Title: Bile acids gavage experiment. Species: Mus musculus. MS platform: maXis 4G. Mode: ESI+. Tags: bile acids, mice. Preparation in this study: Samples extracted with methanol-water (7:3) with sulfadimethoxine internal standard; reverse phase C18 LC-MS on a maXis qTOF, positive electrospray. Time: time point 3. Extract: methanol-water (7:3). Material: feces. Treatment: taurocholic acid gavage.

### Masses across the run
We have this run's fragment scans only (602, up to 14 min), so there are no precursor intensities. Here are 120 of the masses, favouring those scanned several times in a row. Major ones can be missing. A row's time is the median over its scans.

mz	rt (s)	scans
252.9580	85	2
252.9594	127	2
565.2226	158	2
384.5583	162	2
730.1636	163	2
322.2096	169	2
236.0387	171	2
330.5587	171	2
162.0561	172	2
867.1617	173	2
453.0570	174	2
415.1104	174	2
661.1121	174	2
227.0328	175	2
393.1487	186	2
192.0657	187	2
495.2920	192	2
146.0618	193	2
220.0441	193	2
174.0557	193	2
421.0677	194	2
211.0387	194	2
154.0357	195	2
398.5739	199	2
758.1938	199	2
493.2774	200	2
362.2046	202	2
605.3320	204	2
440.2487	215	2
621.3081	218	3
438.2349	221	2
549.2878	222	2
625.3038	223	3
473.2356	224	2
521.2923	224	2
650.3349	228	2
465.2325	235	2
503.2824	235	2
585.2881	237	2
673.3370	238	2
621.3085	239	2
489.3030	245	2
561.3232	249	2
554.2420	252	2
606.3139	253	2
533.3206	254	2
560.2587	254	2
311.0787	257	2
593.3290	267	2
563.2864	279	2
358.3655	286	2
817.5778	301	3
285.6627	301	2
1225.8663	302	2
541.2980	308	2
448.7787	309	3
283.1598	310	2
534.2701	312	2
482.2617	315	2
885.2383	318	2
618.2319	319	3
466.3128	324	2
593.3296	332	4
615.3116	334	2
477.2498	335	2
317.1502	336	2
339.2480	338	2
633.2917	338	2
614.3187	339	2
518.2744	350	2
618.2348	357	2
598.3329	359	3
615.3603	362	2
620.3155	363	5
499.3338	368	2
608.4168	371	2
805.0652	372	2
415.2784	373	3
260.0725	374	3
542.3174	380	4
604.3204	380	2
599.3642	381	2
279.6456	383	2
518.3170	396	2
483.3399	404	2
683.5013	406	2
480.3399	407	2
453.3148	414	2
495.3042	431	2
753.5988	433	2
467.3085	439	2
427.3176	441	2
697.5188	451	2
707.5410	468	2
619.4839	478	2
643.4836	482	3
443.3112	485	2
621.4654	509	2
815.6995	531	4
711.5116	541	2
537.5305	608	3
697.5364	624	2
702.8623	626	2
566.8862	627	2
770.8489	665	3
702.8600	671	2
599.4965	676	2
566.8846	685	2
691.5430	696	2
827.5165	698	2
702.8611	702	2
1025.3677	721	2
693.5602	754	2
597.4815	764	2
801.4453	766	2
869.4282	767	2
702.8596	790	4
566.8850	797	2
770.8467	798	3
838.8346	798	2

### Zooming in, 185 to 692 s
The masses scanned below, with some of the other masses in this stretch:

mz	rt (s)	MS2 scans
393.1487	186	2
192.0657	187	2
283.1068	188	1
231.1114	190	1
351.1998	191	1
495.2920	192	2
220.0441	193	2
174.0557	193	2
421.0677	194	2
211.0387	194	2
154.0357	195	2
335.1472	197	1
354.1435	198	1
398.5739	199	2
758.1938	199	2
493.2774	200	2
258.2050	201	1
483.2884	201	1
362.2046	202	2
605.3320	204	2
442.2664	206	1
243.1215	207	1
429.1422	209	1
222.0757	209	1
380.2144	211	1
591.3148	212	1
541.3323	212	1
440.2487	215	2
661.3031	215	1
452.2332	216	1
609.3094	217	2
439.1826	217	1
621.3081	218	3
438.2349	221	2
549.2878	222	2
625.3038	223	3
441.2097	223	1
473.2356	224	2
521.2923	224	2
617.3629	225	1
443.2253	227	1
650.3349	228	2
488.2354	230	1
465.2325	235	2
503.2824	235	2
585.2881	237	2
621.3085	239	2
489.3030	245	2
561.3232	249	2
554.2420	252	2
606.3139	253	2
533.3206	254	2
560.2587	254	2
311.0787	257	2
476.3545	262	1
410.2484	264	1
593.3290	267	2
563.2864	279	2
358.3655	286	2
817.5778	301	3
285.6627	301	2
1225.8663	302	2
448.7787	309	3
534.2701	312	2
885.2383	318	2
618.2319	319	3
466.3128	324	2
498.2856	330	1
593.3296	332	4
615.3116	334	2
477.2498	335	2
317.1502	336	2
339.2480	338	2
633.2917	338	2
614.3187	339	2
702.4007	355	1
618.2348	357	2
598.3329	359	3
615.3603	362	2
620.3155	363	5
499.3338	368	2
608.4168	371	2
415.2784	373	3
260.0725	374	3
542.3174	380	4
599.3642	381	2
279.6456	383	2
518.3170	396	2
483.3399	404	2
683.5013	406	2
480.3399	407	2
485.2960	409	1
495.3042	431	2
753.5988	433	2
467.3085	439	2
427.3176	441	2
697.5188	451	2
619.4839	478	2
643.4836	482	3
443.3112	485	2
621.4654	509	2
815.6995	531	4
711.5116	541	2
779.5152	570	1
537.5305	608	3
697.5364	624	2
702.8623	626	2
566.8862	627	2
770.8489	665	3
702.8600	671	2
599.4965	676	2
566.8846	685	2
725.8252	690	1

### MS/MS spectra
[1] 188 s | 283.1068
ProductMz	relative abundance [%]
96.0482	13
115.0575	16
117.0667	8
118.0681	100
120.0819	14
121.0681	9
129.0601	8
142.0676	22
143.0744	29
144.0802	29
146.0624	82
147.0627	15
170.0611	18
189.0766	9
Ion formula probably C16H15N2O3+. A better scan would help confirm this. Much of the strong signal is not assigned to this ion.

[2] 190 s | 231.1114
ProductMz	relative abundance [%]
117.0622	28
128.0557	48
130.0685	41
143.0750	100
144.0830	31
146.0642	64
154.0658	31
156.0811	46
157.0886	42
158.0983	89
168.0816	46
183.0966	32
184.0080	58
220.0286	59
Ion C13H15N2O2+, likely [M+H]+ of C13H14N2O2; structure open. Much of the strong signal is not assigned to this ion.

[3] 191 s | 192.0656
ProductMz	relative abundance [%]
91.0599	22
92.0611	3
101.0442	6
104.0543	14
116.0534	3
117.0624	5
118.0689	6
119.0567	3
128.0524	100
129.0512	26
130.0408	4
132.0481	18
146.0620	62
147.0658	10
Composition C10H10NO3+; not identified further. A better scan would help confirm this. Much of the strong signal is not assigned to this ion.

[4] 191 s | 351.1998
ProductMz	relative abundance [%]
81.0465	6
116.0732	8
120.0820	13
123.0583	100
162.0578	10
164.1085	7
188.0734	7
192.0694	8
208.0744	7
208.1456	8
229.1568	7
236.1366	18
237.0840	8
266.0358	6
Low-mass fragments fit 164.1085 C10H14NO+, 120.0820 C8H10N+.

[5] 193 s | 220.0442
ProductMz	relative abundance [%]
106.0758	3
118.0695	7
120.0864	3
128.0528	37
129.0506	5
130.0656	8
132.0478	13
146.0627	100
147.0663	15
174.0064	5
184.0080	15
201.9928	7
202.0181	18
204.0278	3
Low-mass fragments fit 130.0656 C9H8N+. Tentative formulas, best first: C8H14NO2S2+, score 0.27.

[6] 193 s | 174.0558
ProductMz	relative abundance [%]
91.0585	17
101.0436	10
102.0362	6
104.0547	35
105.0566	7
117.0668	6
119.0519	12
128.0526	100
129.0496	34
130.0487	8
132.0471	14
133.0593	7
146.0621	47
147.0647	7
Precursor loses CO to 146.0621, C2H2O to 132.0471, CH2O2 to 128.0526.

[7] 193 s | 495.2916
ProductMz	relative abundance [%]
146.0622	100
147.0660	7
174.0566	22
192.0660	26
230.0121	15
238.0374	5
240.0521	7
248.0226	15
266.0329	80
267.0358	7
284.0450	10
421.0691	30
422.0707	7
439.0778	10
Ion formula probably C28H39N4O4+. A better scan would help confirm this. Much of the strong signal is not assigned to this ion.

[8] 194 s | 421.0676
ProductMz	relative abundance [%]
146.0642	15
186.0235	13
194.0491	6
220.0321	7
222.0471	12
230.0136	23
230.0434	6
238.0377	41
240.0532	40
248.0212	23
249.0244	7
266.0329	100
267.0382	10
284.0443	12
Tentative formulas, best first: C18H17N2O8S+, score 0.25.

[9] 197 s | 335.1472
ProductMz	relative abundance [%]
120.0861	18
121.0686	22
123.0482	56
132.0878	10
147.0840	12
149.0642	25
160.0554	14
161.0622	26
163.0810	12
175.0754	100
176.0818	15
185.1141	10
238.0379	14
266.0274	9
Ion formula probably C18H23O6+. A better scan would help confirm this. Much of the strong signal is not assigned to this ion.

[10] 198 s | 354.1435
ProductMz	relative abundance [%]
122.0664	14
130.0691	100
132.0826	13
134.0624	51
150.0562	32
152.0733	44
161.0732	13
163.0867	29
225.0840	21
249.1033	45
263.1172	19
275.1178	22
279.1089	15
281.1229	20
Ion formula probably C19H20N3O4+. A better scan would help confirm this. Much of the strong signal is not assigned to this ion.

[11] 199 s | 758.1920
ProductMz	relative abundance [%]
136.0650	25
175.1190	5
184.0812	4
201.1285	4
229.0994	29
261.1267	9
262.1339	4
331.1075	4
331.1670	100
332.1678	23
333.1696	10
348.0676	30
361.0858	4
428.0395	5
Ion C25H42N7O14P2S+, likely [M+H]+ of C25H41N7O14P2S; structure open. Confidence 0.89.
Peak formulas, by exact mass:
  175.1190 = C6H15N4O2+
Candidates for C25H41N7O14P2S [M+H]+, with the chance of each:
  10% CC(C)C(=O)SCCNC(=O)CCNC(=O)C(O)C(C)(C)COP(=O)(O)OP(=O)(O)OCC1OC(n2cnc3c(N)ncnc32)C(O)C1O (in silico)
  9% CCCC(=O)SCCNC(=O)CCNC(=O)C(O)C(C)(C)COP(=O)(O)OP(=O)(O)OCC1OC(n2cnc3c(N)ncnc32)C(O)C1O (in silico)
  81% other

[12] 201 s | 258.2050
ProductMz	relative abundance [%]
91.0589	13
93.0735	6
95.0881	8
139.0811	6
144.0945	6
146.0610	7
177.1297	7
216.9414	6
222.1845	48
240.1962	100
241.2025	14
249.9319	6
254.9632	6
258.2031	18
Ion C14H28NO3+, likely [M+H]+ of C14H27NO3; structure open. Confidence 0.87.
Peak formulas, by exact mass:
  222.1845 = C14H24NO+
  240.1962 = C14H26NO2+

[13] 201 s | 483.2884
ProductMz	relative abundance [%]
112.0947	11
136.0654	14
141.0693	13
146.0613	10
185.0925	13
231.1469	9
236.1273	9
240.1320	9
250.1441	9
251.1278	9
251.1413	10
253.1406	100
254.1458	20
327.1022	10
Composition C24H44NaO8+; not identified further. A better scan would help confirm this. Confidence 0.91.
Peak formulas, by exact mass:
  141.0693 = C11H9+
  251.1278 = C14H19O4+
  253.1406 = C12H22NaO4+

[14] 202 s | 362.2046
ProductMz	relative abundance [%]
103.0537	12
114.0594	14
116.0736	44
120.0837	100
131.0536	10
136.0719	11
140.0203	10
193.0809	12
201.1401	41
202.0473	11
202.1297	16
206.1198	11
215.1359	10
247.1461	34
Ion formula probably C19H28N3O4+. Much of the strong signal is not assigned to this ion.

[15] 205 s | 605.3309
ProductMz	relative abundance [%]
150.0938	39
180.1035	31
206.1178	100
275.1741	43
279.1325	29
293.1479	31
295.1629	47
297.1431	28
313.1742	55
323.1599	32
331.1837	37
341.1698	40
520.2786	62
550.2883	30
Ion formula probably C29H45N6O8+. A better scan would help confirm this. Confidence 0.67.
Peak formulas, by exact mass:
  180.1035 = C10H14NO2+
  206.1178 = C12H16NO2+
  295.1629 = C10H23N4O6+
  331.1837 = C10H27N4O8+
  520.2786 = C25H38N5O7+
  550.2883 = C26H40N5O8+

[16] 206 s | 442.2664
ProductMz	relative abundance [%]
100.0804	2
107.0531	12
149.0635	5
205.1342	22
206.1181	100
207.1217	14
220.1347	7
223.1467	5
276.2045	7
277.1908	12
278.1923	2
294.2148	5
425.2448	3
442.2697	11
Ion C25H36N3O4+, likely [M+H]+ of C25H35N3O4; structure open. Confidence 0.87. Likely class: Phenols.
Peak formulas, by exact mass:
  205.1342 = C12H17N2O+
  206.1181 = C12H16NO2+
  220.1347 = C13H18NO2+
  277.1908 = C16H25N2O2+
  442.2697 = precursor
Candidates for C25H35N3O4 [M+H]+, with the chance of each:
  11% NCCCCN(CCCNC(=O)CCc1ccc(O)cc1)C(=O)CCc1ccc(O)cc1 (in silico)
  5% O=C(CCc1ccc(O)cc1)NCCCCNCCCNC(=O)CCc1ccc(O)cc1 (in silico)
  84% other

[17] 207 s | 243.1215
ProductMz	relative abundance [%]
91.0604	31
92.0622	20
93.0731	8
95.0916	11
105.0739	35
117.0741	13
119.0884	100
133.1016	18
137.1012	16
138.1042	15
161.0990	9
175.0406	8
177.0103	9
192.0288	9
Ion formula probably C12H19O5+. Much of the strong signal is not assigned to this ion.

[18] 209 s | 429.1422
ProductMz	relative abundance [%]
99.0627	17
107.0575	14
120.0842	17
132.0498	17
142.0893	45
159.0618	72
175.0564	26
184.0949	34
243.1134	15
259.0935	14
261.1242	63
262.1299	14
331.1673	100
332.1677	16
Composition C15H30N2O8PS+; not identified further. A better scan would help confirm this.

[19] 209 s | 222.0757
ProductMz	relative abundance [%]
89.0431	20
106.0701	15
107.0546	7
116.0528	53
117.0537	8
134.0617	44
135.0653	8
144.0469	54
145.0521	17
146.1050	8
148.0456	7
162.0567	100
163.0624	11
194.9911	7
Precursor loses C2H4O2 to 162.0567.

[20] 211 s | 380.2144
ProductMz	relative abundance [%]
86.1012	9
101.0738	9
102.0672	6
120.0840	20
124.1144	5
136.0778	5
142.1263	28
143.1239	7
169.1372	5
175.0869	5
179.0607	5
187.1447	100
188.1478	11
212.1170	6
Ion C19H30N3O5+, likely [M+H]+ of C19H29N3O5; structure open. A better scan would help confirm this. Confidence 0.74.
Peak formulas, by exact mass:
  102.0672 = C3H8N3O+
  175.0869 = C10H11N2O+
  179.0607 = C12H7N2+
  187.1447 = C9H19N2O2+
Candidates for C19H29N3O5 [M+H]+, with the chance of each:
  14% Thr-Leu-Phe, CC(C)CC(NC(=O)C(N)C(C)O)C(=O)NC(Cc1ccccc1)C(=O)O
  7% Leu-Thr-Phe, CC(C)CC(N)C(=O)NC(C(=O)NC(Cc1ccccc1)C(=O)O)C(C)O
  7% Thr-Ile-Phe, CCC(C)C(NC(=O)C(N)C(C)O)C(=O)NC(Cc1ccccc1)C(=O)O
  5% Leu-Phe-Thr, CC(C)CC(N)C(=O)NC(Cc1ccccc1)C(=O)NC(C(=O)O)C(C)O
  67% other

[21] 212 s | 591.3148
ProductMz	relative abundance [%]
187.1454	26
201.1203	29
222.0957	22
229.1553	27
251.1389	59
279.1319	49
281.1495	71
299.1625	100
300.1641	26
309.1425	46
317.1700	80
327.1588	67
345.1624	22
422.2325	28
Ion C26H47N4O11+, likely [M+H]+ of C26H46N4O11; structure open. Confidence 0.73.
Peak formulas, by exact mass:
  187.1454 = C9H19N2O2+
  229.1553 = C11H21N2O3+
  251.1389 = C13H19N2O3+
  281.1495 = C14H21N2O4+
  317.1700 = C14H25N2O6+
  345.1624 = C10H25N4O9+
  422.2325 = C23H34O7+•

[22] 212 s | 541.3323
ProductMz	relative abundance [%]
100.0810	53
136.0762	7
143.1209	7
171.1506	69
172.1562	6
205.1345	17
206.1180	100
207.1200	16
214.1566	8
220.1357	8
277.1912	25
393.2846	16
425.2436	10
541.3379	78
Ion C30H45N4O5+, likely [M+H]+ of C30H44N4O5; structure open. A better scan would help confirm this. Confidence 0.73.
Peak formulas, by exact mass:
  136.0762 = C8H10NO+
  171.1506 = C9H19N2O+
  205.1345 = C12H17N2O+
  206.1180 = C12H16NO2+
  277.1912 = C16H25N2O2+
  393.2846 = C21H37N4O3+
  425.2436 = C25H33N2O4+
  541.3379 = precursor
Candidates for C30H44N4O5 [M+H]+, with the chance of each:
  14% CC(=O)NCCCNCCCCN(CCCNC(=O)CCc1ccc(O)cc1)C(=O)CCc1ccc(O)cc1 (in silico)
  86% other

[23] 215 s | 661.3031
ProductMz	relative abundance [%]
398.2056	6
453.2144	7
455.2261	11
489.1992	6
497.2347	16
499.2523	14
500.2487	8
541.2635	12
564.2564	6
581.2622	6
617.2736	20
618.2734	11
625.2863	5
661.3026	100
Ion formula probably C30H46N4NaO11+. Confidence 0.68.
Peak formulas, by exact mass:
  617.2736 = C29H42N2NaO11+
  618.2734 = C29H43N2NaO11+•
  661.3026 = precursor

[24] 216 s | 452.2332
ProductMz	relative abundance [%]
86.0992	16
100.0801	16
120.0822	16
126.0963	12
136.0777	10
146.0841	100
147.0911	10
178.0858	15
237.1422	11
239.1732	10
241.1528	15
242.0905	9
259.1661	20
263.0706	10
Ion formula probably C22H34N3O7+. A better scan would help confirm this. Confidence 0.61.
Peak formulas, by exact mass:
  120.0822 = C8H10N+
  146.0841 = C9H10N2+•
  147.0911 = C9H11N2+
  178.0858 = C10H12NO2+
  259.1661 = C12H23N2O4+

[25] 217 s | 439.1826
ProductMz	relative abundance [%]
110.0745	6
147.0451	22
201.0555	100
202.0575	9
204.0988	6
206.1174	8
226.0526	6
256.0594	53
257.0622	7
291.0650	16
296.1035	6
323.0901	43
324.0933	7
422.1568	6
Ion C24H27N2O6+, likely [M+H]+ of C24H26N2O6; structure open. Confidence 0.74.
Peak formulas, by exact mass:
  147.0451 = C9H7O2+
  201.0555 = C12H9O3+
  206.1174 = C12H16NO2+
  256.0594 = C14H10NO4+
  291.0650 = C18H11O4+
  323.0901 = C19H15O5+

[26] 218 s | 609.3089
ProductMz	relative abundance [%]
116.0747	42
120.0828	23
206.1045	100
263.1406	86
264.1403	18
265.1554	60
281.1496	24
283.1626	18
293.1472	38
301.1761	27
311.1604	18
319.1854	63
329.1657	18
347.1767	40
Ion C29H45N4O10+, likely [M+H]+ of C29H44N4O10; structure open. Confidence 0.88.
Peak formulas, by exact mass:
  206.1045 = C11H14N2O2+•
  263.1406 = C14H19N2O3+
  264.1403 = C18H18NO+
  265.1554 = C14H21N2O3+
  281.1496 = C14H21N2O4+
  283.1626 = C9H23N4O6+
  293.1472 = C10H21N4O6+
  301.1761 = C14H25N2O5+
  311.1604 = C15H23N2O5+
  319.1854 = C14H27N2O6+
  347.1767 = C10H27N4O9+

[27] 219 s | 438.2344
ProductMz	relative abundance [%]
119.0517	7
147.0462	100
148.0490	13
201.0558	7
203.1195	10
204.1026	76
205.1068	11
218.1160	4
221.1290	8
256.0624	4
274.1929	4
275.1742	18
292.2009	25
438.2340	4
[M+H]+ of C25H31N3O4, probably Dicoumaroyl Spermidine, O=C(C=Cc1ccc(O)cc1)NCCCCNCCCNC(=O)C=Cc1ccc(O)cc1.

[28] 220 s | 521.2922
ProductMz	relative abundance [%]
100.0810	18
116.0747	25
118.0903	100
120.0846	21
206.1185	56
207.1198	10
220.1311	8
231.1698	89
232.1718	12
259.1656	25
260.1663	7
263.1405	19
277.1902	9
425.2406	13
Ion C26H41N4O7+, likely [M+H]+ of C26H40N4O7; structure open. Confidence 0.89. Likely class: Carboxylic acids and derivatives. A better scan would help confirm this.
Peak formulas, by exact mass:
  206.1185 = C12H16NO2+
  231.1698 = C11H23N2O3+
  259.1656 = C12H23N2O4+
  263.1405 = C14H19N2O3+
  277.1902 = C16H25N2O2+
  425.2406 = C20H33N4O6+

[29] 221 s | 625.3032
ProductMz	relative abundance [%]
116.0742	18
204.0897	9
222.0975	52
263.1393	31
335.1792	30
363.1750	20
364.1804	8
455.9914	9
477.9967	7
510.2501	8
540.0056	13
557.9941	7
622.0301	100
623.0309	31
Ion formula probably C29H45N4O11+. A better scan would help confirm this. Much of the strong signal is not assigned to this ion.

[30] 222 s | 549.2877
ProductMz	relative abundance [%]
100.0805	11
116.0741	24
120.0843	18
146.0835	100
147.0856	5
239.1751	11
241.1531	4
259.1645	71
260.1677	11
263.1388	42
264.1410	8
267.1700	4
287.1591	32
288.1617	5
Ion formula probably C27H41N4O8+. Confidence 0.63.
Peak formulas, by exact mass:
  146.0835 = C9H10N2+•
  239.1751 = C13H23N2O2+
  259.1645 = C12H23N2O4+
  263.1388 = C14H19N2O3+
  267.1700 = C14H23N2O3+
  287.1591 = C13H23N2O5+

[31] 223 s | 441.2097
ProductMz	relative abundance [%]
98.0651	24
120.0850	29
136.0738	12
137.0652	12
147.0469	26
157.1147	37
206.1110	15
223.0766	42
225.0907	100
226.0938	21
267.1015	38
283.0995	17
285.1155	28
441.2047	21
No confident match or formula.

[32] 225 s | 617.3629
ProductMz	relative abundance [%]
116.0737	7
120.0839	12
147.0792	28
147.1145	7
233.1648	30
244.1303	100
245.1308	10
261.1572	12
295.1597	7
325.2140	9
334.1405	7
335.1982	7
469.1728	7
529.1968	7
Ion C31H49N6O7+, likely [M+H]+ of C31H48N6O7; structure open. Confidence 0.92. Likely class: Polypeptides. A better scan would help confirm this.
Peak formulas, by exact mass:
  147.0792 = C8H9N3+•
  233.1648 = C14H21N2O+
  244.1303 = C10H18N3O4+
  261.1572 = C10H21N4O4+
  295.1597 = C10H23N4O6+
  334.1405 = C16H20N3O5+

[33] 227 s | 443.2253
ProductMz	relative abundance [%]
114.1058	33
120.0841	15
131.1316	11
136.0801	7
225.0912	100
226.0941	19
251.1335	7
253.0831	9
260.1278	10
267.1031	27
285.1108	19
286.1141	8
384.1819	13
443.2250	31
Ion C23H31N4O5+, likely [M+H]+ of C23H30N4O5; structure open. Confidence 0.87.
Peak formulas, by exact mass:
  225.0912 = C15H13O2+
  251.1335 = C8H19N4O5+
  253.0831 = C11H13N2O5+
  260.1278 = C15H18NO3+
  267.1031 = C17H15O3+
  384.1819 = C22H26NO5+
  443.2250 = precursor

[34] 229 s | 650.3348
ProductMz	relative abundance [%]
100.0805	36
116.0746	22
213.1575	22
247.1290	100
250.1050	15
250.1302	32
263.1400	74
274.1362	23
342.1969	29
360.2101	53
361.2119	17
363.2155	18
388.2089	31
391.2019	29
Ion C31H48N5O10+, likely [M+H]+ of C31H47N5O10; structure open. Confidence 0.76.
Peak formulas, by exact mass:
  247.1290 = C10H19N2O5+
  263.1400 = C14H19N2O3+
  360.2101 = C11H30N5O8+
  388.2089 = C17H30N3O7+
  391.2019 = C12H31N4O10+

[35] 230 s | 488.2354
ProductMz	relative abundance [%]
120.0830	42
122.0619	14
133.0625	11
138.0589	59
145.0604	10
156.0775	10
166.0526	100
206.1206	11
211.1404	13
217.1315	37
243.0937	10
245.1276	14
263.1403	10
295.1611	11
Low-mass fragments fit 145.0604 C5H9N2O3+.

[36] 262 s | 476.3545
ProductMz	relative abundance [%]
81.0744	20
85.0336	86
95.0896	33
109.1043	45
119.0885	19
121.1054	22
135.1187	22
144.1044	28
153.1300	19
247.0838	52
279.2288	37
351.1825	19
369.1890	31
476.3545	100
Not annotated.

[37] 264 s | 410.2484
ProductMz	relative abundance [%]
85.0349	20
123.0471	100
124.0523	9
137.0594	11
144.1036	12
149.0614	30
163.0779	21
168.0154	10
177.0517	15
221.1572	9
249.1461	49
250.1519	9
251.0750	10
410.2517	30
Ion formula probably C22H36NO6+. A better scan would help confirm this. Much of the strong signal is not assigned to this ion.

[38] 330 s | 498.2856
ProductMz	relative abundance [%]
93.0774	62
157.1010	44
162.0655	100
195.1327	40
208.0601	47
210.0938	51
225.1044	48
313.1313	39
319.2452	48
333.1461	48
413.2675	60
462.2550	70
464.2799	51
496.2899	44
Ion formula probably C26H44NO6S+.

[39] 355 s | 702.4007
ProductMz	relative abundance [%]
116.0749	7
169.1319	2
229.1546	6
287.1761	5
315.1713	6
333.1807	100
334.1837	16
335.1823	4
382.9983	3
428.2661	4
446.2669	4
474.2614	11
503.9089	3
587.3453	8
No confident match or formula.

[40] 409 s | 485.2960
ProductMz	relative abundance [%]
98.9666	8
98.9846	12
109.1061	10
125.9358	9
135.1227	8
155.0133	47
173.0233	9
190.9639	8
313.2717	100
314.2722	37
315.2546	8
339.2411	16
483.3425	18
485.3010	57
Ion formula probably C24H47NaO6P+. This ion alone may not settle the call.

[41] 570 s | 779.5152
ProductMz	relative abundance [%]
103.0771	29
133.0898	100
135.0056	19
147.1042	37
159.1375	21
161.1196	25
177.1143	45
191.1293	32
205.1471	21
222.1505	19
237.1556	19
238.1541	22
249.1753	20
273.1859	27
Ion formula probably C44H76O9P+. This ion alone may not settle the call. Much of the strong signal is not assigned to this ion.

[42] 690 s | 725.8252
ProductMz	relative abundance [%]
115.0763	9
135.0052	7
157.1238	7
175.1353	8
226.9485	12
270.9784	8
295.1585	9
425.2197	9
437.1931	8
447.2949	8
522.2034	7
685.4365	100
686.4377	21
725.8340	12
Low-mass fragments fit 157.1238 C9H17O2+, 115.0763 C6H11O2+.

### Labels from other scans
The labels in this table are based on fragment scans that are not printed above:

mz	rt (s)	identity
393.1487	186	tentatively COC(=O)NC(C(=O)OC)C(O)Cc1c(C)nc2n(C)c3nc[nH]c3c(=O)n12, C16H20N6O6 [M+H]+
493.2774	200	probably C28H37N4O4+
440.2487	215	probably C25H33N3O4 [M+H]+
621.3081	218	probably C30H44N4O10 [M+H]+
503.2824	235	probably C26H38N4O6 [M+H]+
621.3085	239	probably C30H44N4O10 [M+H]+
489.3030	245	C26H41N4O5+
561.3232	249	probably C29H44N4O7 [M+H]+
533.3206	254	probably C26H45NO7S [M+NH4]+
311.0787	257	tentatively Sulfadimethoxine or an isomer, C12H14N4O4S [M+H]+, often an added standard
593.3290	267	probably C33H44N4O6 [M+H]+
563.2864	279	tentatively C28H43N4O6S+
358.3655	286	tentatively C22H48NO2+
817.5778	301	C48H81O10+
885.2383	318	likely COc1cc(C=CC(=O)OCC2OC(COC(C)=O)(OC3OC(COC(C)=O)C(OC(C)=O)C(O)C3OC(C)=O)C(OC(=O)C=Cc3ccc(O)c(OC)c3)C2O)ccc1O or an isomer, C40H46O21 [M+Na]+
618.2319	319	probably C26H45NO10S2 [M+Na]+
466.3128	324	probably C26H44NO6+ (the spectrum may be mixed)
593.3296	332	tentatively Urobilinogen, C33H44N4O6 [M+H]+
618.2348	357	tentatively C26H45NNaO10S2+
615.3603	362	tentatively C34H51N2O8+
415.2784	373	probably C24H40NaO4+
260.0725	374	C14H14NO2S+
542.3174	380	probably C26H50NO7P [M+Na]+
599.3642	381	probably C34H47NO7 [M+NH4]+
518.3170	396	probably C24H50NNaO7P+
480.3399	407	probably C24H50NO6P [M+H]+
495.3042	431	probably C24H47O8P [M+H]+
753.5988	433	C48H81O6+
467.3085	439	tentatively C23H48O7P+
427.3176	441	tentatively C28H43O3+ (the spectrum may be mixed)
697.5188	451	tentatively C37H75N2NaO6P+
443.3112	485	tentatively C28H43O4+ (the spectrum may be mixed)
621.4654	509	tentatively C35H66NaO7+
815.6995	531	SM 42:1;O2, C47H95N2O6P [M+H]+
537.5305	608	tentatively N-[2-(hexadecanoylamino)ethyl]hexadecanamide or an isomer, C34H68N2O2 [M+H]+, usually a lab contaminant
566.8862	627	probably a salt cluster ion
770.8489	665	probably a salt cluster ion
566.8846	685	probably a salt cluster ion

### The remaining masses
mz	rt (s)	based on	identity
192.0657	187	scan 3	probably C10H10NO3+ (the spectrum may be mixed)
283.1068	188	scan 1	tentatively C16H15N2O3+ (the spectrum may be mixed)
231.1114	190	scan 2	probably C13H14N2O2 [M+H]+ (the spectrum may be mixed)
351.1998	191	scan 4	unassigned
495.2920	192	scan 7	tentatively C28H39N4O4+ (the spectrum may be mixed)
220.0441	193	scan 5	unassigned
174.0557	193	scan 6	unassigned
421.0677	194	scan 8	unassigned
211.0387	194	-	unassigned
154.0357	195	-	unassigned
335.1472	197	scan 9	tentatively C18H23O6+ (the spectrum may be mixed)
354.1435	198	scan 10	tentatively C19H20N3O4+ (the spectrum may be mixed)
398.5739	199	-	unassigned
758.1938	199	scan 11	probably C25H41N7O14P2S [M+H]+
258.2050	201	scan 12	probably C14H27NO3 [M+H]+
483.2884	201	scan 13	probably C24H44NaO8+
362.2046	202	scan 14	tentatively C19H28N3O4+ (the spectrum may be mixed)
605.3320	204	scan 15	tentatively C29H45N6O8+
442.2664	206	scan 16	probably C25H35N3O4 [M+H]+
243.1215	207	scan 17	tentatively C12H19O5+ (the spectrum may be mixed)
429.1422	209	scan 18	probably C15H30N2O8PS+
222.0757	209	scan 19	unassigned
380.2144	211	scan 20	probably C19H29N3O5 [M+H]+
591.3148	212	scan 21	probably C26H46N4O11 [M+H]+
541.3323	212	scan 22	probably C30H44N4O5 [M+H]+
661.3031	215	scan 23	tentatively C30H46N4NaO11+
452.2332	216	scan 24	tentatively C22H34N3O7+
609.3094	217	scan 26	probably C29H44N4O10 [M+H]+
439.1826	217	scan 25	probably C24H26N2O6 [M+H]+
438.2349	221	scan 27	likely Dicoumaroyl Spermidine, C25H31N3O4 [M+H]+
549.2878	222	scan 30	tentatively C27H41N4O8+
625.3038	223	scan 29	tentatively C29H45N4O11+ (the spectrum may be mixed)
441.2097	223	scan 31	unassigned
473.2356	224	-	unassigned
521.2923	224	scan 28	probably C26H40N4O7 [M+H]+
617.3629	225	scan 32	probably C31H48N6O7 [M+H]+
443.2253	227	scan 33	probably C23H30N4O5 [M+H]+
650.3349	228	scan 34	probably C31H47N5O10 [M+H]+
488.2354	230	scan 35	unassigned
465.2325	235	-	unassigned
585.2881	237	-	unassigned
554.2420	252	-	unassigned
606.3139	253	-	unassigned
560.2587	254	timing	probably [M+2Na-H]+ of the molecule that gives 533.3206 (C26H45NO7S)
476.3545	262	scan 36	unassigned
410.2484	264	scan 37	tentatively C22H36NO6+ (the spectrum may be mixed)
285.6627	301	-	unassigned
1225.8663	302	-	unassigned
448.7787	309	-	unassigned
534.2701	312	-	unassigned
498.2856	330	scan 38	tentatively C26H44NO6S+
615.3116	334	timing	probably [M+Na]+ of the molecule that gives 593.3296 (tentatively Urobilinogen)
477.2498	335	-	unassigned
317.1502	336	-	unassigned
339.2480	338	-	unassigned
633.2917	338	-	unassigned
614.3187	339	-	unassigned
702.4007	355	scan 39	unassigned
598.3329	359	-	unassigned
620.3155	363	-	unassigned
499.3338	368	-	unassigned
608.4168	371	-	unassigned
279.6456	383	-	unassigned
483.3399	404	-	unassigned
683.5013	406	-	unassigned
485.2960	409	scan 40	tentatively C24H47NaO6P+
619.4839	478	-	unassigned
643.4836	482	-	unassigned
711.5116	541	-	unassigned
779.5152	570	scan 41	tentatively C44H76O9P+ (the spectrum may be mixed)
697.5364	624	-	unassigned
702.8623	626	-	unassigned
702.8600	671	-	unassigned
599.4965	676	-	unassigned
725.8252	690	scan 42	unassigned

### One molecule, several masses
- At 254 s, 2 masses probably come from one molecule, C26H45NO7S: 533.3206 [M+NH4]+ and 560.2587 [M+2Na-H]+.
- At 332 s, 2 masses probably come from one molecule, tentatively Urobilinogen (C33H44N4O6): 593.3296 [M+H]+ and 615.3116 [M+Na]+.